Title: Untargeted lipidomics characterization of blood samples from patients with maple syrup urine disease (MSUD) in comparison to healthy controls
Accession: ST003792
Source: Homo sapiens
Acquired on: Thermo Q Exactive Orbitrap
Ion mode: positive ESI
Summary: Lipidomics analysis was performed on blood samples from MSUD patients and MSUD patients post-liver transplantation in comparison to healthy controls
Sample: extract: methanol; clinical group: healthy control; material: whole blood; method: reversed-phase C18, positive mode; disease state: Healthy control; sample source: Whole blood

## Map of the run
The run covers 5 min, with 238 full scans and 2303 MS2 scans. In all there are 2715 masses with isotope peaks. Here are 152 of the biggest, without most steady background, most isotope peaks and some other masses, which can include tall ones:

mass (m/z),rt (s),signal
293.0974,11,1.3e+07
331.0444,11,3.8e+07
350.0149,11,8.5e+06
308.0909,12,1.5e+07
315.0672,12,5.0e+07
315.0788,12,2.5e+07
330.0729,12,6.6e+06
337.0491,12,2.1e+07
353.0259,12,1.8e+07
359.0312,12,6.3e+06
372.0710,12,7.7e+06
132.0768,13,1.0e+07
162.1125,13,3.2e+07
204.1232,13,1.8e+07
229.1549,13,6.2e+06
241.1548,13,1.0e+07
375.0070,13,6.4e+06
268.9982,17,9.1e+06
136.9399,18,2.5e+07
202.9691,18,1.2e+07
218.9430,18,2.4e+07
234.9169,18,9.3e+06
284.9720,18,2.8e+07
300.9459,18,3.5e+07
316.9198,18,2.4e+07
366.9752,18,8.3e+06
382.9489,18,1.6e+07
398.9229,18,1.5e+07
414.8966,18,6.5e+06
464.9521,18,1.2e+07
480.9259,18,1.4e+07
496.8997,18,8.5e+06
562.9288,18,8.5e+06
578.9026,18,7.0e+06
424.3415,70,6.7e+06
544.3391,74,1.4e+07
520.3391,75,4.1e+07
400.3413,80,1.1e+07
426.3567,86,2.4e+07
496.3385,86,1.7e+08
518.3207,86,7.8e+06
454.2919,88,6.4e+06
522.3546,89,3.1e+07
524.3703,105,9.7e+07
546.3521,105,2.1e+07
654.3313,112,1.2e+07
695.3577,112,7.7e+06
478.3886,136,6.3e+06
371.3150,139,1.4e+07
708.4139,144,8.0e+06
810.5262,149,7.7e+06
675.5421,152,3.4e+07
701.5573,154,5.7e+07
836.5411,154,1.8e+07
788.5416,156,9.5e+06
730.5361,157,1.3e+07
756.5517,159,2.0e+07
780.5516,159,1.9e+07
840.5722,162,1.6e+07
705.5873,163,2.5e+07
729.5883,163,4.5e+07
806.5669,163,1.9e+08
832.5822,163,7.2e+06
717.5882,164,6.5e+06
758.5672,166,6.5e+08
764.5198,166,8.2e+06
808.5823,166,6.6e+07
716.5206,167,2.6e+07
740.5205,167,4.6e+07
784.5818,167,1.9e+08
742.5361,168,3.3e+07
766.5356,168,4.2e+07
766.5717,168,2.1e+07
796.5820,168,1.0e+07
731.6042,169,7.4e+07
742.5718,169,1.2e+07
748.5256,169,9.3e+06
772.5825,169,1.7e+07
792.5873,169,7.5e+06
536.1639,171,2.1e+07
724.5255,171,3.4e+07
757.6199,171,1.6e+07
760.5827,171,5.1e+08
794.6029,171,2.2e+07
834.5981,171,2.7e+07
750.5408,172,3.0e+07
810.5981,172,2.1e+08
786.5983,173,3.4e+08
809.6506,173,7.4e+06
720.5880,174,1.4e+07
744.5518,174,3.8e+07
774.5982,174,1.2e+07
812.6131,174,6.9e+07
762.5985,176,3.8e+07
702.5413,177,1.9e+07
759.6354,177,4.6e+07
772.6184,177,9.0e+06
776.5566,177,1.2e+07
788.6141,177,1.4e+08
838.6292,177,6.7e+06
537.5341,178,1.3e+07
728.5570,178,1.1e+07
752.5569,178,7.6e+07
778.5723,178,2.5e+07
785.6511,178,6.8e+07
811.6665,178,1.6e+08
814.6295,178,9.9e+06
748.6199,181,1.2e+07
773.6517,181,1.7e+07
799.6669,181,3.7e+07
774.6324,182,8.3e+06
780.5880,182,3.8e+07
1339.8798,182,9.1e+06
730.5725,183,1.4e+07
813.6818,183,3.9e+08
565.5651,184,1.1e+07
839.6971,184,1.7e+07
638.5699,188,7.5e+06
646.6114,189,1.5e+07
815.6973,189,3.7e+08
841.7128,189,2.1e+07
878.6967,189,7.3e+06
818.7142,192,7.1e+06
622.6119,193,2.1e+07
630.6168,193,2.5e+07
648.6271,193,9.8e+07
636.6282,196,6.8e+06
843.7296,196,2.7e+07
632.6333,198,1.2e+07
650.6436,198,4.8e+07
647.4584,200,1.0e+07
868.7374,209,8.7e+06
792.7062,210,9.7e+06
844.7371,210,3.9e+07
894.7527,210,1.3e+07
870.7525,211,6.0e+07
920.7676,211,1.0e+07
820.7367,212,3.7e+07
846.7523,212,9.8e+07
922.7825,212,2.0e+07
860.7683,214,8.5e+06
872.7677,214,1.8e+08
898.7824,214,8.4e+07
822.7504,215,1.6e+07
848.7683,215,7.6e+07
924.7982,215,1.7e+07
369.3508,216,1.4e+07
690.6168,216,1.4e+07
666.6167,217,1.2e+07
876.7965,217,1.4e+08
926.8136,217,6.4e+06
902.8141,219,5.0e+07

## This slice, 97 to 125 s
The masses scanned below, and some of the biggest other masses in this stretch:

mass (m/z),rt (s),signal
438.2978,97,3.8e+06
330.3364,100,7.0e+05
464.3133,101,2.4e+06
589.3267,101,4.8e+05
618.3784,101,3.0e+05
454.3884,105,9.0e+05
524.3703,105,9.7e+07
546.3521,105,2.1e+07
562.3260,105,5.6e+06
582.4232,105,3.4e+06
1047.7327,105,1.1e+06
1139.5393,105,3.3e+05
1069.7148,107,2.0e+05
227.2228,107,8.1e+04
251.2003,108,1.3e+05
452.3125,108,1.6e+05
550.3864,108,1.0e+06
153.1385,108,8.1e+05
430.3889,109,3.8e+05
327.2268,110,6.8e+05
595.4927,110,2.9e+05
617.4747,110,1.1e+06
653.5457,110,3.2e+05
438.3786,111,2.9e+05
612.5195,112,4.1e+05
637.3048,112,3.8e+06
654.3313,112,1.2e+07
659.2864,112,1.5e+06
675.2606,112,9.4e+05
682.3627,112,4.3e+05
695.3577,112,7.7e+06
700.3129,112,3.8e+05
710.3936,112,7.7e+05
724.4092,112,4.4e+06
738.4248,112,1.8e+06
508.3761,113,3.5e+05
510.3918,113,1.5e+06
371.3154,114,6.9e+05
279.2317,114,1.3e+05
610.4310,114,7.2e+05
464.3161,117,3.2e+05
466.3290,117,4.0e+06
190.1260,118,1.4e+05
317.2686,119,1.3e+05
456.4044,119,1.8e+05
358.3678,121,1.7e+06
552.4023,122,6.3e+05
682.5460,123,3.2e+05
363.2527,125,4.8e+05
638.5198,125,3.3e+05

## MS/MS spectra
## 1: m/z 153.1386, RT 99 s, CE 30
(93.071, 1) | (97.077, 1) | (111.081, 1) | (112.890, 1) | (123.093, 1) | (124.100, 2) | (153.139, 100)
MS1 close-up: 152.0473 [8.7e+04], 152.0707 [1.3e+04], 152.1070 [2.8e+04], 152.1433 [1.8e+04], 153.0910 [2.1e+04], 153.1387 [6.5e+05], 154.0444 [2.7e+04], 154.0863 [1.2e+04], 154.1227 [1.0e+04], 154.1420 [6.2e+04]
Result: The ion is C9H17N2+. Confidence 0.97.
Peak formulas, by exact mass:
- 93.071 C7H9+ loss of C2H8N2
- 97.077 C5H9N2+ loss of C4H8
- 123.093 C7H11N2+ loss of C2H6
- 153.139 C9H17N2+ (precursor)

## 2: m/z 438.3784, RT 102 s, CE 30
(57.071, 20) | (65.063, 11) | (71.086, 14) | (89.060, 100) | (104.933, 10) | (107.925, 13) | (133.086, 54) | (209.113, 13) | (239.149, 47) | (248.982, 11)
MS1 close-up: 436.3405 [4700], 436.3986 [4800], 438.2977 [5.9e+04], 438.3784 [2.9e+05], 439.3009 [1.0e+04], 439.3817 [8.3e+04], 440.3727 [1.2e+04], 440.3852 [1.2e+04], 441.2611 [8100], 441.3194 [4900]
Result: Likely formula C23H48O6 ([M+NH4]+, ion C23H52NO6+). Confidence 0.93. Class: Organooxygen compounds.
Peak formulas, by exact mass:
- 57.071 C4H9+
- 71.086 C5H11+

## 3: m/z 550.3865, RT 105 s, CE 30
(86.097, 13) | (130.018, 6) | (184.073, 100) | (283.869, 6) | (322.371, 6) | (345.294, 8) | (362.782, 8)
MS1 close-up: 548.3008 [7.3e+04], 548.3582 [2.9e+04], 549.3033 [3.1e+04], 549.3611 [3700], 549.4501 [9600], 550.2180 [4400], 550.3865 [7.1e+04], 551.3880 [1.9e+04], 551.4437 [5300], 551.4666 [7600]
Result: Likely formula C28H56NO7P ([M+H]+, ion C28H57NO7P+). Confidence 0.72. Class: Glycerophospholipids.
Peak formulas, by exact mass:
- 86.097 C5H12N+
- 184.073 C5H15NO4P+

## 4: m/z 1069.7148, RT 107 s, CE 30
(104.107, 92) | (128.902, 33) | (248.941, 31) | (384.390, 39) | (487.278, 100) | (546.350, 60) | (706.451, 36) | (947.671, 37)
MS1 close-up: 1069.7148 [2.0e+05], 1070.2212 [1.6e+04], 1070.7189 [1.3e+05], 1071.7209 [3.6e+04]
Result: The ion is C52H108N2NaO14P2+. A better scan would help confirm this. Confidence 0.97.
Peak formulas, by exact mass:
- 104.107 C5H14NO+

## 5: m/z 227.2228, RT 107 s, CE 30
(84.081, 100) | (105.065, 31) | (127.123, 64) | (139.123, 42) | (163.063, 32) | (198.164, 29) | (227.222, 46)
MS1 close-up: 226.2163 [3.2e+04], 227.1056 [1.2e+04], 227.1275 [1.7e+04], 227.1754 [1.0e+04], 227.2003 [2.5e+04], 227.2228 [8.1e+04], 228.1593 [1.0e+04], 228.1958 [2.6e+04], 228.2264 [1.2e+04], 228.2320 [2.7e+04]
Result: Likely formula C12H26N4 ([M+H]+, ion C12H27N4+). Confidence 0.78.
Ranked candidates for C12H26N4 [M+H]+:
- 1,4,8,11-tetrazabicyclo[6.6.2]hexadecane, C1CNCCN2CCCNCCN(C1)CC2, p=0.07
- 1,5,9,13-tetrazacyclohexadec-13-ene, C1=NCCCNCCCNCCCNCC1, p=0.04
- 1,5,8,12-tetrazabicyclo[10.2.2]hexadecane, C1CNCCNCCCN2CCN(C1)CC2, p=0.04
- other, p=0.85
Peak formulas, by exact mass:
- 84.081 C5H10N+
- 127.123 C7H15N2+
- 139.123 C8H15N2+ loss of C4H12N2
- 227.222 C12H27N4+ (precursor)

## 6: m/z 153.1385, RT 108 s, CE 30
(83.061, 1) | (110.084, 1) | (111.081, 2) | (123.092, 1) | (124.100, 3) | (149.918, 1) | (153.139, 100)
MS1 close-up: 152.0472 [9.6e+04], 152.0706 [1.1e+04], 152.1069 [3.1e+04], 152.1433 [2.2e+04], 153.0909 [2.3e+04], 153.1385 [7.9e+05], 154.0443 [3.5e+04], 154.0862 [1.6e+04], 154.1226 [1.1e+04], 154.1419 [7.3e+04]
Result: The ion is C9H17N2+. Confidence 0.99.
Peak formulas, by exact mass:
- 83.061 C4H7N2+ loss of C5H10
- 123.092 C7H11N2+ loss of C2H6
- 153.139 C9H17N2+ (precursor)

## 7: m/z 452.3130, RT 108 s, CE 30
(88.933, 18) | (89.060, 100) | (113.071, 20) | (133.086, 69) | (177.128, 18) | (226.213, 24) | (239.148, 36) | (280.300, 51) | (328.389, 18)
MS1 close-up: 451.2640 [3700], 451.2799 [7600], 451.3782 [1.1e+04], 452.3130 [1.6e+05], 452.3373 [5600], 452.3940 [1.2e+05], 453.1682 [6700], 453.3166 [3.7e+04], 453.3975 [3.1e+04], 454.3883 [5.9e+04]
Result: Tentative composition C22H47NO6P+. Confidence 0.58.
Peak formulas, by exact mass:
- 177.128 C12H17O+
- 280.300 C19H38N+

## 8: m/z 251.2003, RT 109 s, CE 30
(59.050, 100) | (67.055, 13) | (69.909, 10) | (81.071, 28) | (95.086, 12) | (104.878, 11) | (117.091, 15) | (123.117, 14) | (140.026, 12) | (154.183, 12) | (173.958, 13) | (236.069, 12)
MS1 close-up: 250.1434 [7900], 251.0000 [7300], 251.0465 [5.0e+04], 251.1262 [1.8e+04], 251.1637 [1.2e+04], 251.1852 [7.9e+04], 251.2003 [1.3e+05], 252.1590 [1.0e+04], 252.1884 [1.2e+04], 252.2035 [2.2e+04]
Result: Tentative composition C16H27O2+. Confidence 0.74. The spectrum may be mixed.
Ranked candidates for C16H26O2 [M+H]+:
- (4,4,8-trimethyl-2-tricyclo[6.3.1.01,5]dodecanyl) formate, CC12CCCC3(C1)C(OC=O)CC(C)(C)C3CC2, p=0.13
- Methyl isodrimeninol, COC1OCC2=CCC3C(C)(C)CCCC3(C)C21, p=0.05
- other, p=0.82
Peak formulas, by exact mass:
- 59.050 C3H7O+
- 67.055 C5H7+
- 81.071 C6H9+
- 95.086 C7H11+
- 117.091 C6H13O2+
- 123.117 C9H15+

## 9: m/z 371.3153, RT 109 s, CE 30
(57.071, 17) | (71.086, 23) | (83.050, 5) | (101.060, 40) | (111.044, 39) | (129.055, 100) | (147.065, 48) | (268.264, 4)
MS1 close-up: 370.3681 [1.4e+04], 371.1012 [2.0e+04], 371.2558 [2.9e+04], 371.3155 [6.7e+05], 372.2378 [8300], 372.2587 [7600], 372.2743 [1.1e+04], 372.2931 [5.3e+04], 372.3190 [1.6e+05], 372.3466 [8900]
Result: Neutral formula C22H42O4 ([M+H]+); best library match Di(2-ethylhexyl) adipate, SMILES CCCCC(CC)COC(=O)CCCCC(=O)OCC(CC)CCCC. (Lipids and lipid-like molecules / Fatty Acyls).
Peak formulas, by exact mass:
- 57.071 C4H9+
- 71.086 C5H11+
- 83.050 C5H7O+
- 101.060 C5H9O2+
- 111.044 C6H7O2+
- 129.055 C6H9O3+
- 147.065 C6H11O4+

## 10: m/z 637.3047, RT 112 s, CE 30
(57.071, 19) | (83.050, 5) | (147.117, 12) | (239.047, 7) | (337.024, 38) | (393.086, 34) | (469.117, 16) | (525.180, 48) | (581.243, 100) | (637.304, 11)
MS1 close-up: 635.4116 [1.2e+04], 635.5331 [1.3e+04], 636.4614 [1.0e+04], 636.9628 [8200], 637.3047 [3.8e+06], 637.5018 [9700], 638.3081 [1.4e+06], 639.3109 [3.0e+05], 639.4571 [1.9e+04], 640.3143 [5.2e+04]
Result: Tentatively CC(C)(C)c1ccc(OP2(=O)OCC3(CO2)COP(=O)(Oc2ccc(C(C)(C)C)cc2C(C)(C)C)OC3)c(C(C)(C)C)c1 (C33H50O8P2, [M+H]+). Confidence 0.65. Class: Organic phosphoric acids and derivatives.
Ranked candidates for C33H50O8P2 [M+H]+:
- CC(C)(C)c1ccc(OP2(=O)OCC3(CO2)COP(=O)(Oc2ccc(C(C)(C)C)cc2C(C)(C)C)OC3)c(C(C)(C)C)c1, p=0.65
- other, p=0.35
Peak formulas, by exact mass:
- 57.071 C4H9+
- 83.050 C5H7O+
- 147.117 C11H15+
- 239.047 C4H17O7P2+
- 337.024 C11H15O8P2+
- 393.086 C15H23O8P2+
- 525.180 C25H35O8P2+
- 581.243 C29H43O8P2+ loss of C4H8
- 637.304 C33H51O8P2+ (precursor)

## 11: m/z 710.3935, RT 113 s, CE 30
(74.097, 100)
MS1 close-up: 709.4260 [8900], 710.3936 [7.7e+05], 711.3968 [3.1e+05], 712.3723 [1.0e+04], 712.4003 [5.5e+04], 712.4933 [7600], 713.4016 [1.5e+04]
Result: Formula candidates: C33H60NO15+ 0.49. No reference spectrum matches.

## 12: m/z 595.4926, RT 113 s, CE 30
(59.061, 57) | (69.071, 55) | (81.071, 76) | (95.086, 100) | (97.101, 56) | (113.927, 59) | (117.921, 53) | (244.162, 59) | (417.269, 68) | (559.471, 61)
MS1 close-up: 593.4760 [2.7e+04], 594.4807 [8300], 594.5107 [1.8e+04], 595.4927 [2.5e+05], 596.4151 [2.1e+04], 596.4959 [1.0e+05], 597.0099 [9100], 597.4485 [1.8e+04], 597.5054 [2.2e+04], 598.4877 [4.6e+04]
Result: Tentative composition C36H67O6+.

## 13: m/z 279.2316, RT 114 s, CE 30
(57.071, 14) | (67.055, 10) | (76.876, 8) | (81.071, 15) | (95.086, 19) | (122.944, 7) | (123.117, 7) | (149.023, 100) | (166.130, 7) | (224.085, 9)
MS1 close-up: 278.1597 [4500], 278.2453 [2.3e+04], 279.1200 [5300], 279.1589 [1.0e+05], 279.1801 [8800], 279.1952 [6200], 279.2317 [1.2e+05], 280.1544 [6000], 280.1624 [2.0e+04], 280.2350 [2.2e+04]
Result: The ion is C18H31O2+. Some main peaks are unassigned, so the spectrum may be mixed. The spectrum may be mixed.

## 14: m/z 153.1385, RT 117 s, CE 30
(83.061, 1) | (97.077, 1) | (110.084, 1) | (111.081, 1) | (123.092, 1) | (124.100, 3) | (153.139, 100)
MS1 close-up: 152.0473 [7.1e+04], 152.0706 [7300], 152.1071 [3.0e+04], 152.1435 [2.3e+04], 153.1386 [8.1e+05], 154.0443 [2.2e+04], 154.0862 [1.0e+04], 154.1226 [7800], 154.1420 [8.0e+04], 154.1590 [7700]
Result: The ion is C9H17N2+. Confidence 0.97.
Peak formulas, by exact mass:
- 83.061 C4H7N2+ loss of C5H10
- 97.077 C5H9N2+ loss of C4H8
- 123.092 C7H11N2+ loss of C2H6
- 153.139 C9H17N2+ (precursor)

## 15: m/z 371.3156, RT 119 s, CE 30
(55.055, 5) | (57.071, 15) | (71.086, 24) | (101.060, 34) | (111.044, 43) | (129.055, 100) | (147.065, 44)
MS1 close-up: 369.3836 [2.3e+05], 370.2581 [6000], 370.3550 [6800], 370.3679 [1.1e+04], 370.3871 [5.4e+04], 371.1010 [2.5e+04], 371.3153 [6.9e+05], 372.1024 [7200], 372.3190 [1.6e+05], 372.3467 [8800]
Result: Level 2: Di(2-ethylhexyl) adipate | C22H42O4 | [M+H]+ | C(CCCC(=O)OCC(CC)CCCC)C(=O)OCC(CC)CCCC. (Lipids and lipid-like molecules / Fatty Acyls).
Peak formulas, by exact mass:
- 55.055 C4H7+
- 57.071 C4H9+
- 71.086 C5H11+
- 101.060 C5H9O2+
- 111.044 C6H7O2+
- 129.055 C6H9O3+
- 147.065 C6H11O4+

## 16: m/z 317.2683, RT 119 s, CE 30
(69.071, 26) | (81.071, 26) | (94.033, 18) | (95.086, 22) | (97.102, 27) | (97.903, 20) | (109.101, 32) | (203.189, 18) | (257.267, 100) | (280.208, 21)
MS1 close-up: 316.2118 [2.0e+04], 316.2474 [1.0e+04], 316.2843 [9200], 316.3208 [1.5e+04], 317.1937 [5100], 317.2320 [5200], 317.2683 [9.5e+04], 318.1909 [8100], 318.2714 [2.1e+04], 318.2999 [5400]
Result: Tentative composition C18H37O4+.

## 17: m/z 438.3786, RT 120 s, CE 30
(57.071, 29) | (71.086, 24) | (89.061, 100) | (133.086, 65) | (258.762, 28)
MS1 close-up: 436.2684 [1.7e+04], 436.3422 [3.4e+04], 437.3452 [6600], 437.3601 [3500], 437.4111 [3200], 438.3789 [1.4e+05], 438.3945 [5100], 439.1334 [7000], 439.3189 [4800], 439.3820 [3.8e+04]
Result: Likely formula C23H48O6 ([M+NH4]+, ion C23H52NO6+). Confidence 0.95. Class: Organooxygen compounds.
Ranked candidates for C23H48O6 [M+NH4]+:
- 2-[2-[2-[2-(2-tridecoxyethoxy)ethoxy]ethoxy]ethoxy]ethanol, CCCCCCCCCCCCCOCCOCCOCCOCCOCCO, p=0.28
- other, p=0.72
Peak formulas, by exact mass:
- 57.071 C4H9+
- 71.086 C5H11+

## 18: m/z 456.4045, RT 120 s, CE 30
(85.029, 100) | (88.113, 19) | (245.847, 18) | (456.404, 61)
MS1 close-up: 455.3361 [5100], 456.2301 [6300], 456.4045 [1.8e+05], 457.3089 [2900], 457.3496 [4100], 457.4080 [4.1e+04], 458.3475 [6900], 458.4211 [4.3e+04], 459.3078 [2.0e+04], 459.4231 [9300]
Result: Tentative composition C27H54NO4+. Confidence 0.64.
Peak formulas, by exact mass:
- 85.029 C4H5O2+
- 88.113 C5H14N+
- 456.404 C27H54NO4+ (precursor)

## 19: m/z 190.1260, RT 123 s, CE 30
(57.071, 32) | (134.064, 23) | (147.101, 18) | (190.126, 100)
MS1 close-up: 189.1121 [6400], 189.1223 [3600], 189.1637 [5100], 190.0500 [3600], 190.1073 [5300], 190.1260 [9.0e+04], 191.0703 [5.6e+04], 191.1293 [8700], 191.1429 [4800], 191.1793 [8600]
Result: The ion is C9H20NOS+. Confidence 0.91.
Peak formulas, by exact mass:
- 57.071 C4H9+
- 134.064 C5H12NOS+ loss of C4H8
- 190.126 C9H20NOS+ (precursor)

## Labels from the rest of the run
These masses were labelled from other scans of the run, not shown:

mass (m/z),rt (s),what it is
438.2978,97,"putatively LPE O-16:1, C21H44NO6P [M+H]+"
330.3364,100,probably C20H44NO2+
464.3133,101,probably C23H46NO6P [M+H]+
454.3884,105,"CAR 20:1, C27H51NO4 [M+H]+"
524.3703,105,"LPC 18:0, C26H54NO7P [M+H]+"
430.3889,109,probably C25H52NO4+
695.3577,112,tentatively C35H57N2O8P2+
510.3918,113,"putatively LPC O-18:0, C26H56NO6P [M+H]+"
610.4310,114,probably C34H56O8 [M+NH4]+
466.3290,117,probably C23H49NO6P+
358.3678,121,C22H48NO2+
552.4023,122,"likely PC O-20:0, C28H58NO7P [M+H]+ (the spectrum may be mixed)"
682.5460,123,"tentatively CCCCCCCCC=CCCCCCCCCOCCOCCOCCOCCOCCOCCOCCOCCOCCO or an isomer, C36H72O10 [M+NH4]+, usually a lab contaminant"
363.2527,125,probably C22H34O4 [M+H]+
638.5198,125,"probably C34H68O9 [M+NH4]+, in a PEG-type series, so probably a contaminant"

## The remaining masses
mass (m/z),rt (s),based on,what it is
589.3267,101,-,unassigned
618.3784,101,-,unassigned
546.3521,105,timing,probably [M+Na]+ of the molecule that gives 524.3703 (LPC 18:0)
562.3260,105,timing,probably [M+K]+ of the molecule that gives 524.3703 (LPC 18:0)
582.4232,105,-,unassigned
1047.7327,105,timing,probably [2M+H]+ of the molecule that gives 524.3703 (LPC 18:0)
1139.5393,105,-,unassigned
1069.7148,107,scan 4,probably C52H108N2NaO14P2+
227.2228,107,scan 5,probably C12H26N4 [M+H]+
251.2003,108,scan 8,tentatively C16H27O2+ (the spectrum may be mixed)
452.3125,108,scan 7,tentatively C22H47NO6P+
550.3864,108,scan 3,probably C28H56NO7P [M+H]+
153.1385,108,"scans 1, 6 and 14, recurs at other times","C9H17N2+ (perhaps background, or a peak's tail)"
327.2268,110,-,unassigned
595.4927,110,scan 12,"tentatively C36H67O6+, which with 617.4747 and 612.5195 fits [M+H]+ of C36H66O6"
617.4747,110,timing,probably [M+Na]+ of the molecule that gives 595.4927 (tentatively C36H66O6)
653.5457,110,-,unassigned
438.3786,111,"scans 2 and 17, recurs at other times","probably C23H48O6 [M+NH4]+ (perhaps background, or a peak's tail)"
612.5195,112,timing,probably [M+NH4]+ of the molecule that gives 595.4927 (tentatively C36H66O6)
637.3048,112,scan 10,"tentatively CC(C)(C)c1ccc(OP2(=O)OCC3(CO2)COP(=O)(Oc2ccc(C(C)(C)C)cc2C(C)(C)C)OC3)c(C(C)(C)C)c1, C33H50O8P2 [M+H]+, usually a lab contaminant"
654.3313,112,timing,"probably [M+NH4]+ of the molecule that gives 637.3048 (C33H50O8P2), usually a lab contaminant"
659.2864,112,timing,"probably [M+Na]+ of the molecule that gives 637.3048 (C33H50O8P2), usually a lab contaminant"
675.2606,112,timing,"probably [M+K]+ of the molecule that gives 637.3048 (C33H50O8P2), usually a lab contaminant"
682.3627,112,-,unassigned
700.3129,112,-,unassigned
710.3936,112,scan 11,unassigned
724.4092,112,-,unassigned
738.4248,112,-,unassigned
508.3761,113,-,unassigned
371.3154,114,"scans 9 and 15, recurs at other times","putatively Di(2-ethylhexyl) adipate, C22H42O4 [M+H]+, usually a lab contaminant (perhaps background, or a peak's tail)"
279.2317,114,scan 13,probably C18H31O2+ (the spectrum may be mixed)
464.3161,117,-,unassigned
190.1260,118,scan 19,C9H20NOS+
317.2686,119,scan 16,tentatively C18H37O4+
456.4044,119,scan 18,tentatively C27H54NO4+

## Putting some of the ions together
- At 105 s, 4 masses probably come from one molecule, LPC 18:0 (C26H54NO7P): 524.3703 [M+H]+, 546.3521 [M+Na]+, 562.3260 [M+K]+ and 1047.7327 [2M+H]+.
- At 110 s, 3 masses probably come from one molecule, C36H66O6: 595.4927 [M+H]+, 617.4747 [M+Na]+ and 612.5195 [M+NH4]+.
- At 112 s, 4 masses probably come from one molecule, tentatively CC(C)(C)c1ccc(OP2(=O)OCC3(CO2)COP(=O)(Oc2ccc(C(C)(C)C)cc2C(C)(C)C)OC3)c(C(C)(C)C)c1 (C33H50O8P2), usually a lab contaminant: 637.3048 [M+H]+, 659.2864 [M+Na]+, 654.3313 [M+NH4]+ and 675.2606 [M+K]+.